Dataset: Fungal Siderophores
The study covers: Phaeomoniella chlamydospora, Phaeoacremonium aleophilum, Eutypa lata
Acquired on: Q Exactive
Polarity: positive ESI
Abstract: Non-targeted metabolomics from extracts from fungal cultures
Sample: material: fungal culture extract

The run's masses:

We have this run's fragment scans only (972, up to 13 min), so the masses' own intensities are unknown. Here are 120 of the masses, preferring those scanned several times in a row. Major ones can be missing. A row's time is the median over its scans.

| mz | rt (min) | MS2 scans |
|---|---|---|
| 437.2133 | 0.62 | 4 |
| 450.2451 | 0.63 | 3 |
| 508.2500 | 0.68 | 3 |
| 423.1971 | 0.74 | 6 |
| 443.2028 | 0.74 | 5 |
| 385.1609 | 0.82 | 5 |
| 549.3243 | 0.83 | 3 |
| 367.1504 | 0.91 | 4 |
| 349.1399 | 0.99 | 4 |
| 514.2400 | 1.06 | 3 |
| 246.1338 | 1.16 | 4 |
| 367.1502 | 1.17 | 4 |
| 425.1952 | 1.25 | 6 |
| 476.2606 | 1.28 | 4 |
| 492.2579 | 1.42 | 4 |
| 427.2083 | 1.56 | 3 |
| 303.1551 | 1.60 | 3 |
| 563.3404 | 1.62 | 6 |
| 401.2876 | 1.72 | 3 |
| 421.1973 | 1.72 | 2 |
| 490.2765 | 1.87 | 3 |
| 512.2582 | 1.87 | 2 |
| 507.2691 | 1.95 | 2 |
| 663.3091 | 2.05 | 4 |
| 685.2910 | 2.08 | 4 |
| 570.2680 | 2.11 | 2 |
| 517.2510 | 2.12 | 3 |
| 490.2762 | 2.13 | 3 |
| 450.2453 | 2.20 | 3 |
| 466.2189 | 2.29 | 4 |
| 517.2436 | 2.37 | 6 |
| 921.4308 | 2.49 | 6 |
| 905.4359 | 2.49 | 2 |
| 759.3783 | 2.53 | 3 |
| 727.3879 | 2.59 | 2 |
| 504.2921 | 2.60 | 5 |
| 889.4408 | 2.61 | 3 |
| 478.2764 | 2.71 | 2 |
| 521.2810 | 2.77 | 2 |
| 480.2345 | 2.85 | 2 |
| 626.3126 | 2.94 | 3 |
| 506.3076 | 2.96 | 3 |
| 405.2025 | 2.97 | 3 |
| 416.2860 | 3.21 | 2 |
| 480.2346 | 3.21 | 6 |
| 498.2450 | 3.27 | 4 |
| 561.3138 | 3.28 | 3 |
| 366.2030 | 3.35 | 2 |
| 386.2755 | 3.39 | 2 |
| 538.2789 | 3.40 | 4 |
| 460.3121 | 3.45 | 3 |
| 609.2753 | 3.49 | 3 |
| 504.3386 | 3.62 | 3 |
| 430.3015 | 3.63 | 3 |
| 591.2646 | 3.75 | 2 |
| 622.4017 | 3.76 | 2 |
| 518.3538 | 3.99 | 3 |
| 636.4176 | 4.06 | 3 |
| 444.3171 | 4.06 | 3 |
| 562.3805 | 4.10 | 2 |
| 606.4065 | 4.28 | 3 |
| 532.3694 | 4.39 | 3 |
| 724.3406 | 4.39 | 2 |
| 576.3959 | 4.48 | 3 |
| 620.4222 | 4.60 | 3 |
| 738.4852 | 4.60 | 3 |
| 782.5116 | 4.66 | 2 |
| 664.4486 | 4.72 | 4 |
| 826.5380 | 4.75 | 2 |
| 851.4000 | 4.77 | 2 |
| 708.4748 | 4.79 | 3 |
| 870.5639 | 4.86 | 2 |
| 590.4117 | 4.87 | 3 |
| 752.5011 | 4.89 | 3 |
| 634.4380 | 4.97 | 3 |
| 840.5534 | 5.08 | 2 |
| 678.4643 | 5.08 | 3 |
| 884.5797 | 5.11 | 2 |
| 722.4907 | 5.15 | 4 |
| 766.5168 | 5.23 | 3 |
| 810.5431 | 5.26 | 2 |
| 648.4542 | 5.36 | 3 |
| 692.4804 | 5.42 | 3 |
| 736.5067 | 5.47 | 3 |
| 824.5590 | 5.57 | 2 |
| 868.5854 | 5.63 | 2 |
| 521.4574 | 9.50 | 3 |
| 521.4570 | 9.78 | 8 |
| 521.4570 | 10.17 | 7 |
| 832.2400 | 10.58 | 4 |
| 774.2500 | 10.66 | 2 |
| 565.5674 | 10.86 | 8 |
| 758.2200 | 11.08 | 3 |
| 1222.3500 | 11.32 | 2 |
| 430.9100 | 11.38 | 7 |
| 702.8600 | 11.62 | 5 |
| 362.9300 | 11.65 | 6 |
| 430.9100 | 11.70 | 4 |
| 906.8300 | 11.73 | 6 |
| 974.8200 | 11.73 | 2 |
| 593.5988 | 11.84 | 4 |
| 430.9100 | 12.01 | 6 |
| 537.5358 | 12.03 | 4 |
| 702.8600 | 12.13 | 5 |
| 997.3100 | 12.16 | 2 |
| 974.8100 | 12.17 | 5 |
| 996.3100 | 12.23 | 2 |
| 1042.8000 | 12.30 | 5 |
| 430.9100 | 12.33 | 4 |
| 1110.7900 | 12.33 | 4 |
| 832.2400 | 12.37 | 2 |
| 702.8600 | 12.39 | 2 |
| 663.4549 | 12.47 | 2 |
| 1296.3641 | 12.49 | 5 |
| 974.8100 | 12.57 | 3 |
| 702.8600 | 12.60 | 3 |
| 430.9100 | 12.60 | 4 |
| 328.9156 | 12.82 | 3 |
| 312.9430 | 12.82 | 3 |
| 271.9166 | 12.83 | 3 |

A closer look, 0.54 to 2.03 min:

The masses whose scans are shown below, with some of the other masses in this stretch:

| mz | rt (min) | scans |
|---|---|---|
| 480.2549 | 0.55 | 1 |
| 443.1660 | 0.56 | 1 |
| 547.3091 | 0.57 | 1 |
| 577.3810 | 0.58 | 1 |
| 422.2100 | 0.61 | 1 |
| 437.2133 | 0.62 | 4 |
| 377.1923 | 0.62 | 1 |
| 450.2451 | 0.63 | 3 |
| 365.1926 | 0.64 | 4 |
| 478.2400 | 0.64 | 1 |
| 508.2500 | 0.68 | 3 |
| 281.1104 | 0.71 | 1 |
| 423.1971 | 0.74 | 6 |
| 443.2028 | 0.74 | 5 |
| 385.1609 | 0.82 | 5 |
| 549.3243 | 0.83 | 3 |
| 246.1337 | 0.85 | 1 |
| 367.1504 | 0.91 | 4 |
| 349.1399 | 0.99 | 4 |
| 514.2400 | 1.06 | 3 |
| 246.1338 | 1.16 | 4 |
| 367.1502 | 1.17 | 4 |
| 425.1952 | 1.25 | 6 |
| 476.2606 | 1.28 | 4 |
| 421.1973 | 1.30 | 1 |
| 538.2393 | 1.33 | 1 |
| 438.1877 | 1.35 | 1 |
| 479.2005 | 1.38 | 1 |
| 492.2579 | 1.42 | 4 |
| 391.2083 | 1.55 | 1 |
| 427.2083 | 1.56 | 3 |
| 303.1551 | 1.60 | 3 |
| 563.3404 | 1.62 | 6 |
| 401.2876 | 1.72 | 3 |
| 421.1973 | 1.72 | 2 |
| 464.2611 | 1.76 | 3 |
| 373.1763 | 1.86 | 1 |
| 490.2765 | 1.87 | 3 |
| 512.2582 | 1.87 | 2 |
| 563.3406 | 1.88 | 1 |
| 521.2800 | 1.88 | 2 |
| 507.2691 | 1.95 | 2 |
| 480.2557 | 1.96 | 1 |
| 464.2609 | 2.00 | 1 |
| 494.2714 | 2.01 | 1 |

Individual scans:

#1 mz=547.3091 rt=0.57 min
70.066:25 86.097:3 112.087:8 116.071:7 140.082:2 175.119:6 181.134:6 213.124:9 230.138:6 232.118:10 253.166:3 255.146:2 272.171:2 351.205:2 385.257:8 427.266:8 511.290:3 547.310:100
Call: Ion C23H43N6O9+, likely [M+H]+ of C23H42N6O9; structure open.
Peak assignments: 70.066 C4H8N+; 86.097 C5H12N+; 112.087 C5H10N3+; 116.071 C5H10NO2+; 140.082 C6H10N3O+; 175.119 C6H15N4O2+; 181.134 C10H17N2O+; 213.124 C10H17N2O3+; 272.171 C11H22N5O3+; 385.257 C17H33N6O4+; 511.290 C23H39N6O7+ (loss of 2 H2O); 547.310 C23H43N6O9+ (precursor)

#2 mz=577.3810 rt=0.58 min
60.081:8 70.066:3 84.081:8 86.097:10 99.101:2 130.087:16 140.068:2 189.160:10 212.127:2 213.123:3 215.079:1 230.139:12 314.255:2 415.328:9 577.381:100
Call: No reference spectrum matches. No confident formula. Neutral losses: C6H10O5 to 415.328. By mass alone: 86.097 C5H12N+, 84.081 C5H10N+, 70.066 C4H8N+, 60.081 C3H10N+. Often a marker: 86.097 (leucine or isoleucine immonium), 84.081 (lysine or pipecolate immonium), 70.066 (proline immonium); isomers are possible.

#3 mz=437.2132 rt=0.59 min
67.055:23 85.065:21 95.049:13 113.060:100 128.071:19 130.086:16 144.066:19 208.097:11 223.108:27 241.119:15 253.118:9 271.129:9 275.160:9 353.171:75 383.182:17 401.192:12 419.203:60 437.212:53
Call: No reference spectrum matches. Formula candidates: C18H33N2O10+ 0.57. The first would be C18H32N2O10 as [M+H]+. Under C18H33N2O10+: assigned product ions: 419.203 C18H31N2O9+, 401.192 C18H29N2O8+, 383.182 C18H27N2O7+, 353.171 C17H25N2O6+, 275.160 C12H23N2O5+, 271.129 C12H19N2O5+, 241.119 C11H17N2O4+, 223.108 C11H15N2O3+, 208.097 C11H14NO3+, 144.066 C6H10NO3+, 130.086 C6H12NO2+, 128.071 C6H10NO2+, 113.060 C6H9O2+, 95.049 C6H7O+, 85.065 C5H9O+, 67.055 C5H7+. Neutral losses: H2O to 419.203, 2 H2O to 401.192, 3 H2O to 383.182.

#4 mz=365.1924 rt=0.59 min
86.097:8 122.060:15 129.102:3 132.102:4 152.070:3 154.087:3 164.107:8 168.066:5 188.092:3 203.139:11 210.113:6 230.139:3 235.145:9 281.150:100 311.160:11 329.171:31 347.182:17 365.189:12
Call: Ion C15H29N2O8+, likely [M+H]+ of C15H28N2O8; structure open. A better scan would help confirm this.
Peak assignments: 86.097 C5H12N+; 122.060 C7H8NO+; 164.107 C10H14NO+; 168.066 C8H10NO3+; 203.139 C9H19N2O3+; 235.145 C13H19N2O2+; 281.150 C14H21N2O4+; 311.160 C15H23N2O5+ (loss of 3 H2O); 329.171 C15H25N2O6+ (loss of 2 H2O); 347.182 C15H27N2O7+ (loss of H2O); 365.189 C15H29N2O8+ (precursor)

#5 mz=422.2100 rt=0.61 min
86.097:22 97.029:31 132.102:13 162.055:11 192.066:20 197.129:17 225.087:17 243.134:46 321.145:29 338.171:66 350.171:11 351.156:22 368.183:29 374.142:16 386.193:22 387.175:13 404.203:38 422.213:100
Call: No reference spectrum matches. Formula candidates: C21H32N3O4S+ 0.44; C19H37NO5PS+ 0.08. Neutral losses: H2O to 404.203, H2O + NH3 to 387.175. By mass alone: 86.097 C5H12N+. Often a marker: 86.097 (leucine or isoleucine immonium); isomers are possible.

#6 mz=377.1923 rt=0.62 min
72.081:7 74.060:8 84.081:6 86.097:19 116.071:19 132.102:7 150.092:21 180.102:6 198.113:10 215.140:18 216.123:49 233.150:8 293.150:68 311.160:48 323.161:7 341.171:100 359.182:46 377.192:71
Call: Ion C16H29N2O8+, likely [M+H]+ of C16H28N2O8; structure open.
Peak assignments: 72.081 C4H10N+; 74.060 C3H8NO+; 84.081 C5H10N+; 86.097 C5H12N+; 116.071 C5H10NO2+; 132.102 C6H14NO2+; 150.092 C9H12NO+; 180.102 C10H14NO2+; 198.113 C10H16NO3+; 215.140 C10H19N2O3+; 216.123 C10H18NO4+; 233.150 C10H21N2O4+; 293.150 C15H21N2O4+; 311.160 C15H23N2O5+; 323.161 C16H23N2O5+ (loss of 3 H2O); 341.171 C16H25N2O6+ (loss of 2 H2O); 359.182 C16H27N2O7+ (loss of H2O); 377.192 C16H29N2O8+ (precursor)
Ranked candidates for C16H28N2O8 [M+H]+: CC(C)C(NCC(=O)C(O)C(O)C(O)CO)C(=O)N1CCCC1C(=O)O (in silico), p=0.09; CC(C)C(NCC1(O)OC(CO)C(O)C1O)C(=O)N1CCCC1C(=O)O (in silico), p=0.05; something else, p=0.86

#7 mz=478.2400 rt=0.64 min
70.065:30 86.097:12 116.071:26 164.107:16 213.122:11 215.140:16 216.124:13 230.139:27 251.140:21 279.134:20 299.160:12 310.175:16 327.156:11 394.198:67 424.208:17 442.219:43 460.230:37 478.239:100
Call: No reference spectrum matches. Formula candidates: C23H37NNaO8+ 0.52; C20H36N3O10+ 0.15. The first would be C23H37NO8 as [M+Na]+. Under C23H37NNaO8+: fragment formulas: 460.230 C23H35NNaO7+, 327.156 C18H24NaO4+, 299.160 C17H24NaO3+, 251.140 C16H20NaO+, 230.139 C11H20NO4+, 216.124 C10H18NO4+, 215.140 C13H20NaO+, 164.107 C10H14NO+, 116.071 C5H10NO2+, 86.097 C5H12N+, 70.065 C4H8N+. Neutral losses: H2O to 460.230, 2 H2O to 442.219, 3 H2O to 424.208.

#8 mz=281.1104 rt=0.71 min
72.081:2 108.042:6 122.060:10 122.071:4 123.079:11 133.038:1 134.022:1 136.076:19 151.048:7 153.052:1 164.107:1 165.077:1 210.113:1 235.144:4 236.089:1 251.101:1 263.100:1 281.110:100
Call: Best ion formula, uncertain: C11H18N2NaO5+.
Peak assignments: 72.081 C4H10N+; 108.042 C4H7NNaO+; 122.060 C7H8NO+; 133.038 C5H6N2NaO+; 134.022 C5H5NNaO2+; 136.076 C8H10NO+; 151.048 C5H8N2NaO2+; 164.107 C10H14NO+; 165.077 C6H13O5+; 210.113 C11H16NO3+ (loss of H2NNaO2); 236.089 C10H15NNaO4+ (loss of CH3NO); 251.101 C10H16N2NaO4+ (loss of CH2O); 263.100 C11H16N2NaO4+ (loss of H2O); 281.110 C11H18N2NaO5+ (precursor)

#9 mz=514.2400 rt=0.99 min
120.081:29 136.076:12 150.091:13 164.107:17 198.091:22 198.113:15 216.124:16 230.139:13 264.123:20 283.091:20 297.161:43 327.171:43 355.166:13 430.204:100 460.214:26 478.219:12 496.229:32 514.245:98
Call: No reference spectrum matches. Formula candidates: C28H37NO6P+ 0.67; C23H36N3O10+ 0.30. The first would be C28H36NO6P as [M+H]+. Under C28H37NO6P+: fragment formulas: 496.229 C28H35NO5P+, 327.171 C17H28O4P+, 297.161 C16H26O3P+, 198.113 C10H16NO3+, 198.091 C13H12NO+, 164.107 C10H14NO+, 150.091 C9H12NO+, 136.076 C8H10NO+, 120.081 C8H10N+. Neutral losses: H2O to 496.229, 2 H2O to 478.219.

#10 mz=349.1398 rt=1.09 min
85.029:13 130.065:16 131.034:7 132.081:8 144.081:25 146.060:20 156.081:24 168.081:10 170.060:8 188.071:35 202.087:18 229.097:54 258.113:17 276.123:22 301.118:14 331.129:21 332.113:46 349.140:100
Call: Ion C17H21N2O6+, likely [M+H]+ of C17H20N2O6; structure open.
Peak assignments: 85.029 C4H5O2+; 130.065 C9H8N+; 131.034 C5H7O4+; 132.081 C9H10N+; 144.081 C10H10N+; 146.060 C9H8NO+; 156.081 C11H10N+; 168.081 C12H10N+; 170.060 C11H8NO+; 188.071 C11H10NO2+; 202.087 C12H12NO2+; 229.097 C13H13N2O2+; 258.113 C15H16NO3+ (loss of C2H5NO3); 276.123 C15H18NO4+ (loss of C2H3NO2); 301.118 C16H17N2O4+ (loss of CH4O2); 331.129 C17H19N2O5+ (loss of H2O); 332.113 C17H18NO6+ (loss of NH3); 349.140 C17H21N2O6+ (precursor)

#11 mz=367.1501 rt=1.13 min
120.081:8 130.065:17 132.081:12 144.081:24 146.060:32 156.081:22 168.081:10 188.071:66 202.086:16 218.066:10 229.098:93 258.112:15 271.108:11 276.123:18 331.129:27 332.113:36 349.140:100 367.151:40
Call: [M+H]+ of C17H22N2O7; probably 1-beta-D-Glucopyranosyl-L-tryptophan, NC(Cc1cn(C2OC(CO)C(O)C(O)C2O)c2ccccc12)C(=O)O or a near isomer.
Peak assignments: 120.081 C8H10N+; 130.065 C9H8N+; 132.081 C9H10N+; 144.081 C10H10N+; 146.060 C9H8NO+; 156.081 C11H10N+; 168.081 C12H10N+; 188.071 C11H10NO2+; 202.086 C12H12NO2+; 218.066 C8H12NO6+; 229.098 C13H13N2O2+; 258.112 C15H16NO3+; 271.108 C15H15N2O3+; 276.123 C15H18NO4+ (loss of C2H5NO3); 331.129 C17H19N2O5+ (loss of 2 H2O); 332.113 C17H18NO6+ (loss of H2O + NH3); 349.140 C17H21N2O6+ (loss of H2O); 367.151 C17H23N2O7+ (precursor)

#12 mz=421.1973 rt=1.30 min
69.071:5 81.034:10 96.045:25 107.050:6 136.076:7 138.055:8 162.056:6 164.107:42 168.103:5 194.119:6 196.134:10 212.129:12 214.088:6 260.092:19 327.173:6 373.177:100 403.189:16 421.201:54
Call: Ion C21H29N2O7+, likely [M+H]+ of C21H28N2O7; structure open.
Peak assignments: 69.071 C5H9+; 81.034 C5H5O+; 96.045 C5H6NO+; 107.050 C7H7O+; 136.076 C8H10NO+; 138.055 C7H8NO2+; 162.056 C9H8NO2+; 164.107 C10H14NO+; 168.103 C9H14NO2+; 194.119 C11H16NO2+; 196.134 C11H18NO2+; 212.129 C11H18NO3+; 214.088 C13H12NO2+; 260.092 C14H14NO4+; 327.173 C19H23N2O3+ (loss of C2H6O4); 373.177 C20H25N2O5+ (loss of CH4O2); 403.189 C21H27N2O6+ (loss of H2O); 421.201 C21H29N2O7+ (precursor)

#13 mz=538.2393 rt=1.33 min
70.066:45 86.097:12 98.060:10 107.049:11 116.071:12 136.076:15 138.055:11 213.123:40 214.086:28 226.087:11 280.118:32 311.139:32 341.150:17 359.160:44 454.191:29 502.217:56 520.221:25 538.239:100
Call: Ion C25H36N3O10+, likely [M+H]+ of C25H35N3O10; structure open.
Peak assignments: 70.066 C4H8N+; 86.097 C5H12N+; 98.060 C5H8NO+; 107.049 C7H7O+; 116.071 C5H10NO2+; 136.076 C8H10NO+; 138.055 C7H8NO2+; 213.123 C10H17N2O3+; 214.086 C13H12NO2+; 226.087 C14H12NO2+; 280.118 C14H18NO5+; 311.139 C18H19N2O3+; 341.150 C19H21N2O4+; 359.160 C19H23N2O5+; 502.217 C25H32N3O8+ (loss of 2 H2O); 538.239 C25H36N3O10+ (precursor)
Ranked candidates for C25H35N3O10 [M+H]+: O=C(CNC(Cc1ccc(O)cc1)C(=O)N1CCCC1C(=O)N1CCCC1C(=O)O)C(O)C(O)C(O)CO (in silico), p=0.21; something else, p=0.79

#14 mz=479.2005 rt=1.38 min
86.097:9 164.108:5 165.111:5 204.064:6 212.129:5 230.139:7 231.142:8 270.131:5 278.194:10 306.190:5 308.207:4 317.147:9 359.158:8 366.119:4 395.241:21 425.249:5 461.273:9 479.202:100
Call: Ion C21H32N2NaO9+, likely [M+Na]+ of C21H32N2O9; structure open. This ion alone may not settle the call.
Peak assignments: 86.097 C5H12N+; 164.108 C10H14NO+; 165.111 C7H17O4+; 212.129 C11H18NO3+; 230.139 C11H20NO4+; 278.194 C13H28NO5+; 306.190 C14H28NO6+; 317.147 C15H22N2NaO4+; 479.202 C21H32N2NaO9+ (precursor)

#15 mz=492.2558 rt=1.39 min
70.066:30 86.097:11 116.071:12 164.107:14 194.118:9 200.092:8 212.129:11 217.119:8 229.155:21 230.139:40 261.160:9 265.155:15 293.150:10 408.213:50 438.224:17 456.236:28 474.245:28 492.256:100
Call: Best ion formula, uncertain: C21H38N3O10+.
Peak assignments: 70.066 C4H8N+; 86.097 C5H12N+; 116.071 C5H10NO2+; 164.107 C10H14NO+; 194.118 C11H16NO2+; 200.092 C9H14NO4+; 212.129 C11H18NO3+; 217.119 C9H17N2O4+; 229.155 C11H21N2O3+; 230.139 C11H20NO4+; 261.160 C15H21N2O2+; 265.155 C14H21N2O3+; 408.213 C20H30N3O6+; 438.224 C21H32N3O7+ (loss of 3 H2O); 456.236 C21H34N3O8+ (loss of 2 H2O); 474.245 C21H36N3O9+ (loss of H2O); 492.256 C21H38N3O10+ (precursor)

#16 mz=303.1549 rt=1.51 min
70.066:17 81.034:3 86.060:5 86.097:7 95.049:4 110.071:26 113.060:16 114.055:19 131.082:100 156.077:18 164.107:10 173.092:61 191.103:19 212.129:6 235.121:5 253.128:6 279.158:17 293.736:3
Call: [M+H]+ of C13H22N2O6; best candidate, uncertain: CC(=O)NC(CCCN(O)C(=O)C=C(C)CCO)C(=O)O.
Peak assignments: 70.066 C4H8N+; 86.060 C4H8NO+; 86.097 C5H12N+; 95.049 C6H7O+; 113.060 C6H9O2+; 114.055 C5H8NO2+; 131.082 C5H11N2O2+; 164.107 C10H14NO+; 173.092 C7H13N2O3+; 191.103 C7H15N2O4+; 212.129 C11H18NO3+ (loss of C2H5NO3)
Ranked candidates for C13H22N2O6 [M+H]+: CC(=O)NC(CCCN(O)C(=O)C=C(C)CCO)C(=O)O, p=0.68; something else, p=0.32

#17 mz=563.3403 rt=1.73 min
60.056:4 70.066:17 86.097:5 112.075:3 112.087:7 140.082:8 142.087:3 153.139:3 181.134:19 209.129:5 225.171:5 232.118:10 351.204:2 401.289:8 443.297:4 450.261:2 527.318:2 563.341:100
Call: Ion C24H47N6O9+, likely [M+H]+ of C24H46N6O9; structure open.
Peak assignments: 70.066 C4H8N+; 86.097 C5H12N+; 112.075 C6H10NO+; 112.087 C5H10N3+; 140.082 C6H10N3O+; 142.087 C7H12NO2+; 153.139 C9H17N2+; 181.134 C10H17N2O+; 209.129 C11H17N2O2+; 225.171 C11H21N4O+; 450.261 C23H36N3O6+; 527.318 C24H43N6O7+ (loss of 2 H2O); 563.341 C24H47N6O9+ (precursor)

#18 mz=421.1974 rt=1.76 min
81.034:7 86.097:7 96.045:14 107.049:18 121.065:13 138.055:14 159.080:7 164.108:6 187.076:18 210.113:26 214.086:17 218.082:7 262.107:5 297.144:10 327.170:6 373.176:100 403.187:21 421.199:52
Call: Ion C21H29N2O7+, likely [M+H]+ of C21H28N2O7; structure open.
Peak assignments: 81.034 C5H5O+; 86.097 C5H12N+; 96.045 C5H6NO+; 107.049 C7H7O+; 121.065 C8H9O+; 138.055 C7H8NO2+; 159.080 C11H11O+; 164.108 C10H14NO+; 187.076 C12H11O2+; 210.113 C11H16NO3+; 214.086 C13H12NO2+; 218.082 C12H12NO3+; 262.107 C14H16NO4+; 297.144 C14H21N2O5+; 327.170 C19H23N2O3+ (loss of C2H6O4); 373.176 C20H25N2O5+ (loss of CH4O2); 403.187 C21H27N2O6+ (loss of H2O); 421.199 C21H29N2O7+ (precursor)

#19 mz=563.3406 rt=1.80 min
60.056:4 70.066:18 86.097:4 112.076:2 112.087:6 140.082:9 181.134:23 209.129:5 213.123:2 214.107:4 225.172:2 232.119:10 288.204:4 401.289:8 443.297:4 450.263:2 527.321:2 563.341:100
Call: Ion C24H47N6O9+, likely [M+H]+ of C24H46N6O9; structure open.
Peak assignments: 70.066 C4H8N+; 86.097 C5H12N+; 112.076 C6H10NO+; 112.087 C5H10N3+; 140.082 C6H10N3O+; 181.134 C10H17N2O+; 209.129 C11H17N2O2+; 213.123 C10H17N2O3+; 225.172 C11H21N4O+; 288.204 C12H26N5O3+; 450.263 C23H36N3O6+; 527.321 C24H43N6O7+ (loss of 2 H2O); 563.341 C24H47N6O9+ (precursor)

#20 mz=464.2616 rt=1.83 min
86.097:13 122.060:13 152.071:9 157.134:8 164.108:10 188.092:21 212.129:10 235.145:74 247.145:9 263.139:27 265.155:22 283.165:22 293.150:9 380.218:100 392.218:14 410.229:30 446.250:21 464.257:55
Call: Ion C20H38N3O9+, likely [M+H]+ of C20H37N3O9; structure open. A better scan would help confirm this.
Peak assignments: 86.097 C5H12N+; 122.060 C7H8NO+; 152.071 C8H10NO2+; 157.134 C8H17N2O+; 164.108 C10H14NO+; 188.092 C8H14NO4+; 212.129 C11H18NO3+; 235.145 C13H19N2O2+; 247.145 C14H19N2O2+; 283.165 C14H23N2O4+; 380.218 C19H30N3O5+; 392.218 C20H30N3O5+; 410.229 C20H32N3O6+ (loss of 3 H2O); 446.250 C20H36N3O8+ (loss of H2O); 464.257 C20H38N3O9+ (precursor)
Ranked candidates for C20H37N3O9 [M+H]+: CC(C)CC(NCC(=O)C(O)C(O)C(O)CO)C(=O)NC(CC(C)C)C(=O)NCC(=O)O (in silico), p=0.10; something else, p=0.90

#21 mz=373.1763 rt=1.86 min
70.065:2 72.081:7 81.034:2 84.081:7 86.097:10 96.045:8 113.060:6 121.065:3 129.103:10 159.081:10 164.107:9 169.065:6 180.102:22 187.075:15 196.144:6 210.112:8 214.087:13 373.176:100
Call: Best ion formula, uncertain: C20H25N2O5+.
Peak assignments: 70.065 C4H8N+; 72.081 C4H10N+; 81.034 C5H5O+; 84.081 C5H10N+; 86.097 C5H12N+; 96.045 C5H6NO+; 113.060 C6H9O2+; 121.065 C8H9O+; 129.103 C6H13N2O+; 159.081 C11H11O+; 164.107 C10H14NO+; 169.065 C12H9O+; 180.102 C10H14NO2+; 187.075 C12H11O2+; 210.112 C11H16NO3+; 214.087 C13H12NO2+; 373.176 C20H25N2O5+ (precursor)

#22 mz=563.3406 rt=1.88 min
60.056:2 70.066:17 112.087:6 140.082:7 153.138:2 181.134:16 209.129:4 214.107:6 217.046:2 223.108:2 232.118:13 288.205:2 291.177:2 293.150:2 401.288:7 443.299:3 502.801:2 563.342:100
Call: Ion C24H47N6O9+, likely [M+H]+ of C24H46N6O9; structure open.
Peak assignments: 70.066 C4H8N+; 112.087 C5H10N3+; 140.082 C6H10N3O+; 153.138 C9H17N2+; 181.134 C10H17N2O+; 209.129 C11H17N2O2+; 223.108 C11H15N2O3+; 401.288 C18H37N6O4+; 563.342 C24H47N6O9+ (precursor)

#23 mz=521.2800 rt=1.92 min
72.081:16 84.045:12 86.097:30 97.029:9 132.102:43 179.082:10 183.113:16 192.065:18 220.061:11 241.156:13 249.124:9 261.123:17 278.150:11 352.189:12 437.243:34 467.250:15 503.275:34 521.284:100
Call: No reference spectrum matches. No confident formula. Neutral losses: 3 H2O to 467.250. By mass alone: 86.097 C5H12N+, 84.045 C4H6NO+, 72.081 C4H10N+. Often a marker: 86.097 (leucine or isoleucine immonium), 84.045 (glutamate or glutamine fragment); isomers are possible.

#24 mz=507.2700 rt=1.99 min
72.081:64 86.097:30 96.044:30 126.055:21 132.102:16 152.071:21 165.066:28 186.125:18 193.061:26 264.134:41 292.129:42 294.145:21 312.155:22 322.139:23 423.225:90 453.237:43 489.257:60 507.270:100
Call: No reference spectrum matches. Formula candidates: C26H39N2O8+ 0.39. Neutral losses: 3 H2O to 453.237. By mass alone: 86.097 C5H12N+, 72.081 C4H10N+. Often a marker: 86.097 (leucine or isoleucine immonium); isomers are possible.

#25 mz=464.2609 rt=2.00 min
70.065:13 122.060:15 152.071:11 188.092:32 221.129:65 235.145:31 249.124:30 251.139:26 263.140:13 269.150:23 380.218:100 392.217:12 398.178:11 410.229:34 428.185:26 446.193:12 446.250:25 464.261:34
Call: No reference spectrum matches. No confident formula. Neutral losses: H2O to 446.250, 3 H2O to 410.229. By mass alone: 70.065 C4H8N+.

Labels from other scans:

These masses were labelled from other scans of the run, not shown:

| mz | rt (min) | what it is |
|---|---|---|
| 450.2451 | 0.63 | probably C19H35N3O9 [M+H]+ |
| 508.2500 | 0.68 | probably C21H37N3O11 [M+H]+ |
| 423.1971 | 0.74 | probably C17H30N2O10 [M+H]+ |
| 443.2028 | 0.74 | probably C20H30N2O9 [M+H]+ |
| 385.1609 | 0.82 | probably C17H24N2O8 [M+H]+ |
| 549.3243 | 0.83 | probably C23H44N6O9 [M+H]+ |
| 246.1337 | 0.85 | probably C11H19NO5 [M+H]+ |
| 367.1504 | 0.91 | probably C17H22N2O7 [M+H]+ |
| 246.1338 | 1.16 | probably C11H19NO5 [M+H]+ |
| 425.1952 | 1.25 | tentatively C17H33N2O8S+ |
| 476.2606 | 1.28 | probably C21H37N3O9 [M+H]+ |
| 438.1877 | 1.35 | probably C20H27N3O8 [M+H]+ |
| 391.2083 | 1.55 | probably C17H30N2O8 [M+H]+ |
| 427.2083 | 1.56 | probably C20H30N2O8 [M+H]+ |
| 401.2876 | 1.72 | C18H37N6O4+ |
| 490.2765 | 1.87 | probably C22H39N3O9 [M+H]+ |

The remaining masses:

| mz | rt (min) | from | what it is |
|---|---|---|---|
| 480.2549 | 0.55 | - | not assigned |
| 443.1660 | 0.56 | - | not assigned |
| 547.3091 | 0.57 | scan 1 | probably C23H42N6O9 [M+H]+ |
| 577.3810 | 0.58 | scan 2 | not assigned |
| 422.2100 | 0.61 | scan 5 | not assigned |
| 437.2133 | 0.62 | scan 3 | not assigned |
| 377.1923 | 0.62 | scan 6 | probably C16H28N2O8 [M+H]+ |
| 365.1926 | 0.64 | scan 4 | probably C15H28N2O8 [M+H]+ |
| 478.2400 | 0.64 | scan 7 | not assigned |
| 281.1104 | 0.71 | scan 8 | tentatively C11H18N2NaO5+ |
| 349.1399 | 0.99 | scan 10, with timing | probably [M+H-H2O]+ of the molecule that gives 367.1504 (C17H22N2O7) |
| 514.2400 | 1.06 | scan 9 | not assigned |
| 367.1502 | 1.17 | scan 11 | likely 1-beta-D-Glucopyranosyl-L-tryptophan or an isomer, C17H22N2O7 [M+H]+ |
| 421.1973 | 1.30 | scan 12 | probably C21H28N2O7 [M+H]+ |
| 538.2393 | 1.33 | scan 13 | probably C25H35N3O10 [M+H]+ |
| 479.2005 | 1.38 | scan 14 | probably C21H32N2O9 [M+Na]+ |
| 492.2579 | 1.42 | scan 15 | tentatively C21H38N3O10+ |
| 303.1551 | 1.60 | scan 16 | tentatively CC(=O)NC(CCCN(O)C(=O)C=C(C)CCO)C(=O)O, C13H22N2O6 [M+H]+ |
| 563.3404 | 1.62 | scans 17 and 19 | probably C24H46N6O9 [M+H]+ |
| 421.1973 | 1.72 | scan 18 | probably C21H28N2O7 [M+H]+ |
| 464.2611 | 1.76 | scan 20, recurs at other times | probably C20H37N3O9 [M+H]+ (perhaps background, or a peak's tail) |
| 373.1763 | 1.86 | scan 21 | tentatively C20H25N2O5+ |
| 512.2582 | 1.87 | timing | probably [M+Na]+ of the molecule that gives 490.2765 (C22H39N3O9) |
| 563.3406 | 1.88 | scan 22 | probably C24H46N6O9 [M+H]+ |
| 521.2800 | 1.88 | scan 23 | not assigned |
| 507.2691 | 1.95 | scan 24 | not assigned |
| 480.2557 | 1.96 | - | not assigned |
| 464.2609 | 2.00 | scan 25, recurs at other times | not assigned (perhaps background, or a peak's tail) |
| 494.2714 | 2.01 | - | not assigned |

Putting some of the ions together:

- At 0.91 min, 2 masses probably come from one molecule, C17H22N2O7: 367.1504 [M+H]+ and 349.1399 [M+H-H2O]+.
- At 1.87 min, 2 masses probably come from one molecule, C22H39N3O9: 490.2765 [M+H]+ and 512.2582 [M+Na]+.